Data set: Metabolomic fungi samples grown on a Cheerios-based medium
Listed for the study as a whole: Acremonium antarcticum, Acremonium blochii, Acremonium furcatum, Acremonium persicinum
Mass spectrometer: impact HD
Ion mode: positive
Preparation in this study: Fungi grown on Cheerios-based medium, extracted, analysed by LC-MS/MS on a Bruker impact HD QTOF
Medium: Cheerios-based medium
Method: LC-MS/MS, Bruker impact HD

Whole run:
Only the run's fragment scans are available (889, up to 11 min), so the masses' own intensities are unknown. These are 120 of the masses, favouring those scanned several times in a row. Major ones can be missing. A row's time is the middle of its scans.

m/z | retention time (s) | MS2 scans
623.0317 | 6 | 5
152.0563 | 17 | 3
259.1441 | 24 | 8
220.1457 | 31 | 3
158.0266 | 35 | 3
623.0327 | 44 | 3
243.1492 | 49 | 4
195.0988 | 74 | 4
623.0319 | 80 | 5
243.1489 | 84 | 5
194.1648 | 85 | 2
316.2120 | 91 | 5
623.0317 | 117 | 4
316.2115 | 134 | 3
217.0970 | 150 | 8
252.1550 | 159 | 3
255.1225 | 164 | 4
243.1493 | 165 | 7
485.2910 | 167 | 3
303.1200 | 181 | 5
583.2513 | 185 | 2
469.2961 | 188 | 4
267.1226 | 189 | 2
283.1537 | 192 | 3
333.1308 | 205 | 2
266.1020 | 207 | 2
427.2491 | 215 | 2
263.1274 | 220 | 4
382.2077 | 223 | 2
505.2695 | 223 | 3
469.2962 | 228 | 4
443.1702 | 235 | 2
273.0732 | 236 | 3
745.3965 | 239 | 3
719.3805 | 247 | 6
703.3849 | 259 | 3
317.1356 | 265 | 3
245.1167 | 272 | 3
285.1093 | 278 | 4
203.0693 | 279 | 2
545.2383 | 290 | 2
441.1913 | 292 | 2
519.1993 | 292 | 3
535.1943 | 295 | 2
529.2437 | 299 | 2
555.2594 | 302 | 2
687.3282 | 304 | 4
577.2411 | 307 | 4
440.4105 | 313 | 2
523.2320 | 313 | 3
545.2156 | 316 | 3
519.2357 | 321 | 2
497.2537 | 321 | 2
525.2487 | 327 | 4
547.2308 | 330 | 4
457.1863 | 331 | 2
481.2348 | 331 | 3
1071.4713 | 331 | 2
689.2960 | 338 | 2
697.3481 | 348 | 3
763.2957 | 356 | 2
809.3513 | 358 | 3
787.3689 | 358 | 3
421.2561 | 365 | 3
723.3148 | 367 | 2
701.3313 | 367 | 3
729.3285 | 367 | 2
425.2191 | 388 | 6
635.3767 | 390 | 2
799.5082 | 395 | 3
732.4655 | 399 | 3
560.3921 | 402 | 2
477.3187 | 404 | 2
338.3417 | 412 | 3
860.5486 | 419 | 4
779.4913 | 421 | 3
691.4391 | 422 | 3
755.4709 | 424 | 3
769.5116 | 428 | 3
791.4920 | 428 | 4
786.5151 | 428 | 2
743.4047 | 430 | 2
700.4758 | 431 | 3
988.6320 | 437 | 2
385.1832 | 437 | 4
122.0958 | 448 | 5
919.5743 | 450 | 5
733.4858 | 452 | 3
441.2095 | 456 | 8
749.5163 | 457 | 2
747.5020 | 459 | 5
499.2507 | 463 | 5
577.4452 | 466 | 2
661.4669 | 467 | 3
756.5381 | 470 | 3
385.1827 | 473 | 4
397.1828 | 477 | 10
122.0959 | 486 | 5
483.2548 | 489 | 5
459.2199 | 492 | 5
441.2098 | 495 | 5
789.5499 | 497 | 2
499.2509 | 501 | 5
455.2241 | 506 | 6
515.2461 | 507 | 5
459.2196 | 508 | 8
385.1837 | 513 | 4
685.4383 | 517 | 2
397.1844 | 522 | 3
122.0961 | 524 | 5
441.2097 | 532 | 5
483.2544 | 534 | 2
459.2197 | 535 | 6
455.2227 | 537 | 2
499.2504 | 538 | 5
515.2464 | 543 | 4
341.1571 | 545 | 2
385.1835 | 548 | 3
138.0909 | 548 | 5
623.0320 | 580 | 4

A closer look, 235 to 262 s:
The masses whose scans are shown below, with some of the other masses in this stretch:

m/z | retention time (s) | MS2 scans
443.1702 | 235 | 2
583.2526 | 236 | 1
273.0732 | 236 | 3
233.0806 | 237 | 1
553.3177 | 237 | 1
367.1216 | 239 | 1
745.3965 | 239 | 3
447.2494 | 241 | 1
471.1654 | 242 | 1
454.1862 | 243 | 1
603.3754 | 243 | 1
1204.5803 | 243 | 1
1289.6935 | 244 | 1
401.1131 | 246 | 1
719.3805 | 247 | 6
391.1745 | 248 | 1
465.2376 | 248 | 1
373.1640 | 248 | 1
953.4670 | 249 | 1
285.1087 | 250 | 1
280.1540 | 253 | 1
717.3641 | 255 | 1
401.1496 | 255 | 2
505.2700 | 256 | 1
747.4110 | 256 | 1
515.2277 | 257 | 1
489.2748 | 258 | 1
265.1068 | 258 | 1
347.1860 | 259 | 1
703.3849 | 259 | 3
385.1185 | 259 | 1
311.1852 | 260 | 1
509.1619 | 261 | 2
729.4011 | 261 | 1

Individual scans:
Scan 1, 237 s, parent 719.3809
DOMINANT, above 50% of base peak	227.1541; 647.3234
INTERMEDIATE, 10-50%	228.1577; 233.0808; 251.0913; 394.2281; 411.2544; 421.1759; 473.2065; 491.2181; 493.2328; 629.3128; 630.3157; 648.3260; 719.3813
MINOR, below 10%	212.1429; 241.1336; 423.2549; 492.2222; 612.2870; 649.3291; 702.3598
Tentative composition C43H51N4O6+. This ion alone may not settle the call. Confidence 0.62.
Fragment ions: 212.1429: C15H18N+; 227.1541: C15H19N2+; 241.1336: C15H17N2O+; 421.1759: C24H25N2O5+; 473.2065: C28H29N2O5+; 493.2328: C28H33N2O6+; 629.3128: C39H41N4O4+ (loss of C4H10O2); 647.3234: C39H43N4O5+ (loss of C4H8O); 719.3813: C43H51N4O6+ (precursor)

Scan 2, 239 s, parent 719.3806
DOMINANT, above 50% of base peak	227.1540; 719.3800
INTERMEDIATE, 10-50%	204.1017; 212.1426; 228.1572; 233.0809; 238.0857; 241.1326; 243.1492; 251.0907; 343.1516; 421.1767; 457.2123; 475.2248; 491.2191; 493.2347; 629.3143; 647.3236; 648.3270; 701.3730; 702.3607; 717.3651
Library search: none. Ranked ion formulas (unconfirmed): C43H51N4O6+ 0.13.

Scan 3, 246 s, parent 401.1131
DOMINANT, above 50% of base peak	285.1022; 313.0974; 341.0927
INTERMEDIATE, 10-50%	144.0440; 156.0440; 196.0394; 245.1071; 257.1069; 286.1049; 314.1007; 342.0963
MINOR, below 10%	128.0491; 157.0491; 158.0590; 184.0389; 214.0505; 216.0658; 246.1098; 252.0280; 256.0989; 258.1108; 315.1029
C23H17N2O5+; most likely C23H16N2O5 as [M+H]+. No structure assigned. Confidence 0.82.
Fragment ions: 144.0440: C9H6NO+; 156.0440: C10H6NO+; 216.0658: C12H10NO3+; 245.1071: C17H13N2+; 257.1069: C18H13N2+; 285.1022: C19H13N2O+; 313.0974: C20H13N2O2+ (loss of C3H4O3); 341.0927: C21H13N2O3+ (loss of C2H4O2)

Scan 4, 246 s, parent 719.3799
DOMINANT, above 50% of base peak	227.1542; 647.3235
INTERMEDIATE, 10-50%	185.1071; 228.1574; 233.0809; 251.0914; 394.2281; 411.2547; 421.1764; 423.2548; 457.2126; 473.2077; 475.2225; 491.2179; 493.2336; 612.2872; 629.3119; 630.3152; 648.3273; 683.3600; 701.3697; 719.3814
Tentative composition C43H51N4O6+. This scan alone may not settle the call. Confidence 0.75.
Fragment ions: 185.1071: C12H13N2+; 227.1542: C15H19N2+; 475.2225: C28H31N2O5+; 612.2872: C41H40O5+•; 629.3119: C39H41N4O4+ (loss of C4H10O2); 647.3235: C39H43N4O5+ (loss of C4H8O); 683.3600: C43H47N4O4+ (loss of 2 H2O); 701.3697: C43H49N4O5+ (loss of H2O); 719.3814: C43H51N4O6+ (precursor)
Structure candidates for C43H50N4O6 [M+H]+, most likely first: Vobtusine, COC(=O)C1=C2Nc3ccccc3C23CCN2CC4(CC5CC67CCOC6CCN6CCC8(c9cccc(OC)c9N(C4)C58O)C67)C4OCCC4(C1)C23, p=18%; something else, p=82%

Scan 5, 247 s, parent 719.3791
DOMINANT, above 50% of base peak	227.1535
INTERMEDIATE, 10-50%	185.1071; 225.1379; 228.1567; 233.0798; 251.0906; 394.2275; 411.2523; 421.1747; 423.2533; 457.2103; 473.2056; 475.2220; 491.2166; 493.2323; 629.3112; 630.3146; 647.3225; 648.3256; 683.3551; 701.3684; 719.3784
Tentative composition C43H51N4O6+. This scan alone may not settle the call. Confidence 0.74.
Fragment ions: 185.1071: C12H13N2+; 225.1379: C15H17N2+; 227.1535: C15H19N2+; 233.0798: C13H13O4+; 251.0906: C13H15O5+; 394.2275: C27H28N3+; 421.1747: C24H25N2O5+; 457.2103: C28H29N2O4+; 473.2056: C28H29N2O5+; 475.2220: C28H31N2O5+; 491.2166: C28H31N2O6+; 493.2323: C28H33N2O6+; 629.3112: C39H41N4O4+ (loss of C4H10O2); 647.3225: C39H43N4O5+ (loss of C4H8O); 683.3551: C43H47N4O4+ (loss of 2 H2O); 701.3684: C43H49N4O5+ (loss of H2O); 719.3784: C43H51N4O6+ (precursor)
Structure candidates for C43H50N4O6 [M+H]+, most likely first: Vobtusine, COC(=O)C1=C2Nc3ccccc3C23CCN2CC4(CC5CC67CCOC6CCN6CCC8(c9cccc(OC)c9N(C4)C58O)C67)C4OCCC4(C1)C23, p=18%; something else, p=82%

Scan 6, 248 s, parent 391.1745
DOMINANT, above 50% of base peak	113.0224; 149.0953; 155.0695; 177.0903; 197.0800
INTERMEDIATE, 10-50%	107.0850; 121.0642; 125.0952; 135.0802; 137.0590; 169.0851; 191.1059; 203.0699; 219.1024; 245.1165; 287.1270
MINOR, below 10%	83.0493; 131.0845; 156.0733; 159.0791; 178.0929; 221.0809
C21H27O7+; most likely C21H26O7 as [M+H]+. No structure assigned. Confidence 0.82.
Fragment ions: 83.0493: C5H7O+; 107.0850: C8H11+; 113.0224: C5H5O3+; 121.0642: C8H9O+; 125.0952: C8H13O+; 131.0845: C10H11+; 135.0802: C9H11O+; 137.0590: C8H9O2+; 149.0953: C10H13O+; 155.0695: C8H11O3+; 159.0791: C11H11O+; 169.0851: C9H13O3+; 177.0903: C11H13O2+; 191.1059: C12H15O2+; 197.0800: C10H13O4+; 203.0699: C12H11O3+; 221.0809: C12H13O4+; 245.1165: C15H17O3+; 287.1270: C17H19O4+

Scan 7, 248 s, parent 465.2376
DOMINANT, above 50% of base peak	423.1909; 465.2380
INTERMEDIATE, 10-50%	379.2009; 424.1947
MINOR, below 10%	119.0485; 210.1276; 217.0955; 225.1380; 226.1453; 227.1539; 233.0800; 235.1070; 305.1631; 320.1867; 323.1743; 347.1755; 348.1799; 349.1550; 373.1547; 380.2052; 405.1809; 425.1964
Tentative composition C27H33N2O5+. Confidence 0.60.
Fragment ions: 119.0485: C8H7O+; 210.1276: C15H16N+; 217.0955: C12H13N2O2+; 225.1380: C15H17N2+; 227.1539: C15H19N2+; 233.0800: C13H13O4+; 235.1070: C12H15N2O3+; 305.1631: C20H21N2O+; 323.1743: C20H23N2O2+; 347.1755: C22H23N2O2+; 348.1799: C19H26NO5+; 349.1550: C21H21N2O3+; 379.2009: C23H27N2O3+ (loss of C4H6O2); 405.1809: C24H25N2O4+ (loss of C3H8O); 423.1909: C24H27N2O5+ (loss of C3H6); 465.2380: C27H33N2O5+ (precursor)

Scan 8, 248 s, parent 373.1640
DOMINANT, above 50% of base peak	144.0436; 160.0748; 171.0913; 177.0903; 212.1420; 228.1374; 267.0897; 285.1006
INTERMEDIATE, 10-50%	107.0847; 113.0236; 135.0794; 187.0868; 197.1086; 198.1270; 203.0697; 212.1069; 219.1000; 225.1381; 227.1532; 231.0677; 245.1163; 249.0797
Tentative composition C21H25O6+. This scan alone may not settle the call. Some main peaks are unassigned, so the spectrum may be mixed.

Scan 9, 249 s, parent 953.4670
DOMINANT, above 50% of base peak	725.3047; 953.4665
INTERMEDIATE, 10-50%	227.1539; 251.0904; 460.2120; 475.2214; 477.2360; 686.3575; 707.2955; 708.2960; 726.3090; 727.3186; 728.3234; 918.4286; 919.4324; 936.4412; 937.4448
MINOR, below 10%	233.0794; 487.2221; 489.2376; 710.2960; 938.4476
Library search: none. No formula scored well. Neutral losses: NH3 to 936.4412, H2O + NH3 to 918.4286.

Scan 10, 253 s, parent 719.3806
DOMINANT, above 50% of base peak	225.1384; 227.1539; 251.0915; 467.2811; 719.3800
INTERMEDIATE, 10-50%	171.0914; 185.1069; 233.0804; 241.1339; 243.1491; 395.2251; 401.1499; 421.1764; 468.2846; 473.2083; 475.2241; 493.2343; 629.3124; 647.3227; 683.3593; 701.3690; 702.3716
Tentative composition C43H51N4O6+. This scan alone may not settle the call. Confidence 0.79.
Fragment ions: 171.0914: C11H11N2+; 185.1069: C12H13N2+; 225.1384: C15H17N2+; 227.1539: C15H19N2+; 241.1339: C15H17N2O+; 243.1491: C15H19N2O+; 395.2251: C28H29NO+•; 401.1499: C24H21N2O4+; 467.2811: C30H35N4O+; 629.3124: C39H41N4O4+ (loss of C4H10O2); 647.3227: C39H43N4O5+ (loss of C4H8O); 683.3593: C43H47N4O4+ (loss of 2 H2O); 701.3690: C43H49N4O5+ (loss of H2O); 719.3800: C43H51N4O6+ (precursor)
Structure candidates for C43H50N4O6 [M+H]+, most likely first: Vobtusine, COC(=O)C1=C2Nc3ccccc3C23CCN2CC4(CC5CC67CCOC6CCN6CCC8(c9cccc(OC)c9N(C4)C58O)C67)C4OCCC4(C1)C23, p=20%; something else, p=80%

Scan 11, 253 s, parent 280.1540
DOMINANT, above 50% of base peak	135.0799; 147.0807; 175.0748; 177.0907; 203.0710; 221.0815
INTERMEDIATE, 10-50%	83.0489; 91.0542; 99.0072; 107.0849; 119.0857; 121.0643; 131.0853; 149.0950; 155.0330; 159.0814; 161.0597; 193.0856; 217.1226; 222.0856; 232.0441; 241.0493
The ion is C15H22NO4+. Confidence 0.98.
Fragment ions: 83.0489: C5H7O+; 91.0542: C7H7+; 99.0072: C4H3O3+; 107.0849: C8H11+; 119.0857: C9H11+; 121.0643: C8H9O+; 131.0853: C10H11+; 135.0799: C9H11O+; 147.0807: C10H11O+; 149.0950: C10H13O+; 155.0330: C7H7O4+; 161.0597: C10H9O2+; 175.0748: C11H11O2+; 177.0907: C11H13O2+; 193.0856: C11H13O3+ (loss of C4H9NO); 217.1226: C14H17O2+ (loss of CH5NO2); 221.0815: C12H13O4+ (loss of C3H9N)

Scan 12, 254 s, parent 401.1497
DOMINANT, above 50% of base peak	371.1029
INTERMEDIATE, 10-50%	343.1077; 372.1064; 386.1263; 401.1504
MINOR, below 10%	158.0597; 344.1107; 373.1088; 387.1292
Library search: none. Ranked ion formulas (unconfirmed): C24H21N2O4+ 0.27.

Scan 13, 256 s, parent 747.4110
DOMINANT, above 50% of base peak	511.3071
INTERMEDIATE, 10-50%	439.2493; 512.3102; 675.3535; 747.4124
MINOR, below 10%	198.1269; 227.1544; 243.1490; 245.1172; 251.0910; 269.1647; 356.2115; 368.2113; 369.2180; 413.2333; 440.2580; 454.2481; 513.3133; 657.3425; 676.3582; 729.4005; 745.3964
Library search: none. Ranked ion formulas (unconfirmed): C45H55N4O6+ 0.12.

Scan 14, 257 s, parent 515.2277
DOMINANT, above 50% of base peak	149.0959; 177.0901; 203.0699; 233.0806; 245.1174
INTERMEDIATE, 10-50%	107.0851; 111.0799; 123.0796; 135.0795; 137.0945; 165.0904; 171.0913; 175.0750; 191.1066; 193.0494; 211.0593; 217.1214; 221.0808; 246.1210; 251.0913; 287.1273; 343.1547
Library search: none. Ranked ion formulas (unconfirmed): C28H35O9+ 0.75. Assuming C28H35O9+: fragment formulas: 343.1547 C20H23O5+, 287.1273 C17H19O4+, 251.0913 C13H15O5+, 245.1174 C15H17O3+, 233.0806 C13H13O4+, 221.0808 C12H13O4+, 217.1214 C14H17O2+, 211.0593 C10H11O5+, 203.0699 C12H11O3+, 193.0494 C10H9O4+, 191.1066 C12H15O2+, 177.0901 C11H13O2+, 175.0750 C11H11O2+, 165.0904 C10H13O2+, 149.0959 C10H13O+, 135.0795 C9H11O+, 123.0796 C8H11O+, 111.0799 C7H11O+, 107.0851 C8H11+.

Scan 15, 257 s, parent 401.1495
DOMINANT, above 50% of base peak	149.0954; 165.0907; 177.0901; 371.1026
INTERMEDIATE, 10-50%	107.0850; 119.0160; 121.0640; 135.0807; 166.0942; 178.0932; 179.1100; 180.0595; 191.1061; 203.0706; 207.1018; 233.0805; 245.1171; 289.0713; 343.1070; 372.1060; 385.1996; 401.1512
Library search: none. No formula scored well. Fragments with one fitting formula: 135.0807 C9H11O+, 107.0850 C8H11+.

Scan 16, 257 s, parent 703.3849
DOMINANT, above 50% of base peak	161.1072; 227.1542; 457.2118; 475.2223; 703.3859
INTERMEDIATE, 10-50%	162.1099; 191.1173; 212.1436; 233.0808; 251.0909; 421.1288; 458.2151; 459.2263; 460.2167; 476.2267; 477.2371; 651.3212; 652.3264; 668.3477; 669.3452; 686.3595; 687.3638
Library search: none. Ranked ion formulas (unconfirmed): C43H51N4O5+ 0.55; C35H55N6O7S+ 0.09. If right, neutral C43H50N4O5, [M+H]+. Assuming C43H51N4O5+: peaks explained: 686.3595 C43H48N3O5+, 669.3452 C42H45N4O4+, 668.3477 C43H46N3O4+, 477.2371 C28H33N2O5+, 475.2223 C28H31N2O5+, 459.2263 C28H31N2O4+, 457.2118 C28H29N2O4+, 421.1288 C25H17N4O3+, 227.1542 C15H19N2+, 212.1436 C15H18N+, 191.1173 C11H15N2O+, 161.1072 C10H13N2+. Neutral losses: NH3 to 686.3595, H2O + NH3 to 668.3477.

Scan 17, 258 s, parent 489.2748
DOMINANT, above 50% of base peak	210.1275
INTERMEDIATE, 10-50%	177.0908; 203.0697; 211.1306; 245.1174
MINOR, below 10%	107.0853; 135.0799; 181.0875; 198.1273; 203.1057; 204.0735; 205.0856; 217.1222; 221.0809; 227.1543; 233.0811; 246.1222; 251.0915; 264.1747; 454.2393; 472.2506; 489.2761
Tentative composition C30H37N2O4+. Confidence 0.83.
Fragment ions: 107.0853: C8H11+; 135.0799: C9H11O+; 177.0908: C11H13O2+; 198.1273: C14H16N+; 203.0697: C12H11O3+; 205.0856: C12H13O3+; 210.1275: C15H16N+; 217.1222: C14H17O2+; 221.0809: C12H13O4+; 227.1543: C15H19N2+; 233.0811: C13H13O4+; 245.1174: C15H17O3+; 489.2761: C30H37N2O4+ (precursor)
Structure candidates for C30H36N2O4 [M+H]+, most likely first: COC(=O)C(C)(C)NC(=O)C(Cc1ccc(-c2ccccc2)cc1)N(C)C(O)c1cc(C)cc(C)c1, p=14%; CC1=CC2C(C(O)CC3(C)C2CC(C)C3(O)C(=O)CO)C2(C)Cc3cnn(-c4ccccc4)c3C=C12, p=5%; something else, p=81%

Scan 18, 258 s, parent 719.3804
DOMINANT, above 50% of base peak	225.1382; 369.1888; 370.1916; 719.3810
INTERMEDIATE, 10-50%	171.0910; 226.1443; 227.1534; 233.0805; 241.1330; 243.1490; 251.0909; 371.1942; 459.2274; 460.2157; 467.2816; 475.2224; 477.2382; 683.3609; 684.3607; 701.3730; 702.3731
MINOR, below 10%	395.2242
C43H51N4O6+; most likely C43H50N4O6 as [M+H]+. No structure assigned. Confidence 0.75.
Fragment ions: 171.0910: C11H11N2+; 225.1382: C15H17N2+; 227.1534: C15H19N2+; 241.1330: C15H17N2O+; 243.1490: C15H19N2O+; 369.1888: C17H27N3O6+•; 370.1916: C24H24N3O+; 459.2274: C28H31N2O4+; 460.2157: C31H28N2O2+•; 467.2816: C30H35N4O+; 475.2224: C28H31N2O5+; 477.2382: C28H33N2O5+; 683.3609: C43H47N4O4+ (loss of 2 H2O); 702.3731: C43H50N4O5+•; 719.3810: C43H51N4O6+ (precursor)
Structure candidates for C43H50N4O6 [M+H]+, most likely first: Vobtusine, COC(=O)C1=C2Nc3ccccc3C23CCN2CC4(CC5CC67CCOC6CCN6CCC8(c9cccc(OC)c9N(C4)C58O)C67)C4OCCC4(C1)C23, p=28%; something else, p=72%

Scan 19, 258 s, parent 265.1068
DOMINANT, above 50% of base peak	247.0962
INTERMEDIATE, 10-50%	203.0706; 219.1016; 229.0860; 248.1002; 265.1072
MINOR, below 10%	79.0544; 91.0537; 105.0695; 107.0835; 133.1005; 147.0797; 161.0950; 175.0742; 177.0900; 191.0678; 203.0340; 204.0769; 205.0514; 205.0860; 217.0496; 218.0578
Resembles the [M+H]+ spectrum of Citrinin (CC1=c2c(C)c(O)c(C(=O)O)c(O)c2=COC1C, m/z 251.0914); the precursor differs by +CH2. 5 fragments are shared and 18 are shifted. So [M+H]+ of C14H16O5. Likely change: one more CH2 (methylated form or homolog). The link is tentative.
Fragment ions: 105.0695: C8H9+; 133.1005: C10H13+; 147.0797: C10H11O+; 161.0950: C11H13O+; 177.0900: C11H13O2+ (loss of C3H4O3); 203.0340: C11H7O4+; 203.0706: C12H11O3+ (loss of C2H6O2); 205.0860: C12H13O3+ (loss of C2H4O2); 217.0496: C12H9O4+; 219.1016: C13H15O3+ (loss of CH2O2); 229.0860: C14H13O3+ (loss of 2 H2O); 247.0962: C14H15O4+ (loss of H2O); 265.1072: C14H17O5+ (precursor)

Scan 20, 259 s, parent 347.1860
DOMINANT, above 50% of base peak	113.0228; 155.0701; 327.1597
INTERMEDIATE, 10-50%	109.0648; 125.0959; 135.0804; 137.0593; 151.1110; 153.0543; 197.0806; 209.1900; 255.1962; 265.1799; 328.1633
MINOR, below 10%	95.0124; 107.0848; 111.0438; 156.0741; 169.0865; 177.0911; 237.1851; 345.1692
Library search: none. Ranked ion formulas (unconfirmed): C20H27O5+ 0.56. Assuming C20H27O5+: assigned ions: 265.1799 C16H25O3+, 197.0806 C10H13O4+, 177.0911 C11H13O2+, 155.0701 C8H11O3+, 153.0543 C8H9O3+, 151.1110 C10H15O+, 137.0593 C8H9O2+, 135.0804 C9H11O+, 125.0959 C8H13O+, 113.0228 C5H5O3+, 111.0438 C6H7O2+, 109.0648 C7H9O+, 107.0848 C8H11+, 95.0124 C5H3O2+.

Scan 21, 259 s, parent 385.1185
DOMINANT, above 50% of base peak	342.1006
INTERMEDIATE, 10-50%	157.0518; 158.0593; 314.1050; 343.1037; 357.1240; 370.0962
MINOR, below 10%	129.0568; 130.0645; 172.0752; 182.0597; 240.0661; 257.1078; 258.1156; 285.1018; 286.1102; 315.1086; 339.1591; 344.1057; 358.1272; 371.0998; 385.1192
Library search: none. Ranked ion formulas (unconfirmed): C23H17N2O4+ 0.78. If right, neutral C23H16N2O4, [M+H]+. Assuming C23H17N2O4+: assigned product ions: 357.1240 C22H17N2O3+, 182.0597 C12H8NO+, 158.0593 C10H8NO+, 130.0645 C9H8N+. Neutral losses: CO to 357.1240.

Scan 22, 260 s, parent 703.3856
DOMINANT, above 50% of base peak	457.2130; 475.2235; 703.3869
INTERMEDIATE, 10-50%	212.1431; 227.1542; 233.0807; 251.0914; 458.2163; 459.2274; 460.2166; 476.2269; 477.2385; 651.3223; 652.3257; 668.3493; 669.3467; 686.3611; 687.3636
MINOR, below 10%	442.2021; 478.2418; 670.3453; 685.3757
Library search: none. No formula scored well. Neutral losses: H2O to 685.3757, H2O + NH3 to 668.3493.

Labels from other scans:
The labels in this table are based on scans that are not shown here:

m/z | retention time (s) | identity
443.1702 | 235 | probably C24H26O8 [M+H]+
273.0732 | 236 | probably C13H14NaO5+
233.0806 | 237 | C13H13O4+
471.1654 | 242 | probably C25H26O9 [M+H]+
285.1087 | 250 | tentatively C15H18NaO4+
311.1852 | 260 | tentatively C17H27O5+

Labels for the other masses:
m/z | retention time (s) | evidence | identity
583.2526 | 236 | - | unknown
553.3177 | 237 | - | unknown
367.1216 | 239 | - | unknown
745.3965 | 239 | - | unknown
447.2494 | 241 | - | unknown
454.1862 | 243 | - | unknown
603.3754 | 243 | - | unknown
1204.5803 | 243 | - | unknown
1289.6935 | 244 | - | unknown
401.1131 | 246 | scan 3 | probably C23H16N2O5 [M+H]+
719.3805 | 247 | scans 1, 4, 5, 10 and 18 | probably C43H50N4O6 [M+H]+
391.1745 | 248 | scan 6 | probably C21H26O7 [M+H]+
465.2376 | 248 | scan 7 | tentatively C27H33N2O5+
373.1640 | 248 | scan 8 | tentatively C21H25O6+ (the spectrum may be mixed)
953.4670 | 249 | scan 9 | unknown
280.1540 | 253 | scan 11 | C15H22NO4+
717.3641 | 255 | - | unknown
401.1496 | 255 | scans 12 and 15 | unknown
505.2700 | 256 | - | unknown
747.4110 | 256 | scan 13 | unknown
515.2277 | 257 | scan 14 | unknown
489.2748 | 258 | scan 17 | tentatively C30H37N2O4+
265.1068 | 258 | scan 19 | probably C14H16O5 [M+H]+
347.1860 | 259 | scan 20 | unknown
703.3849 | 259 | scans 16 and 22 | unknown
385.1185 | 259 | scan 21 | unknown
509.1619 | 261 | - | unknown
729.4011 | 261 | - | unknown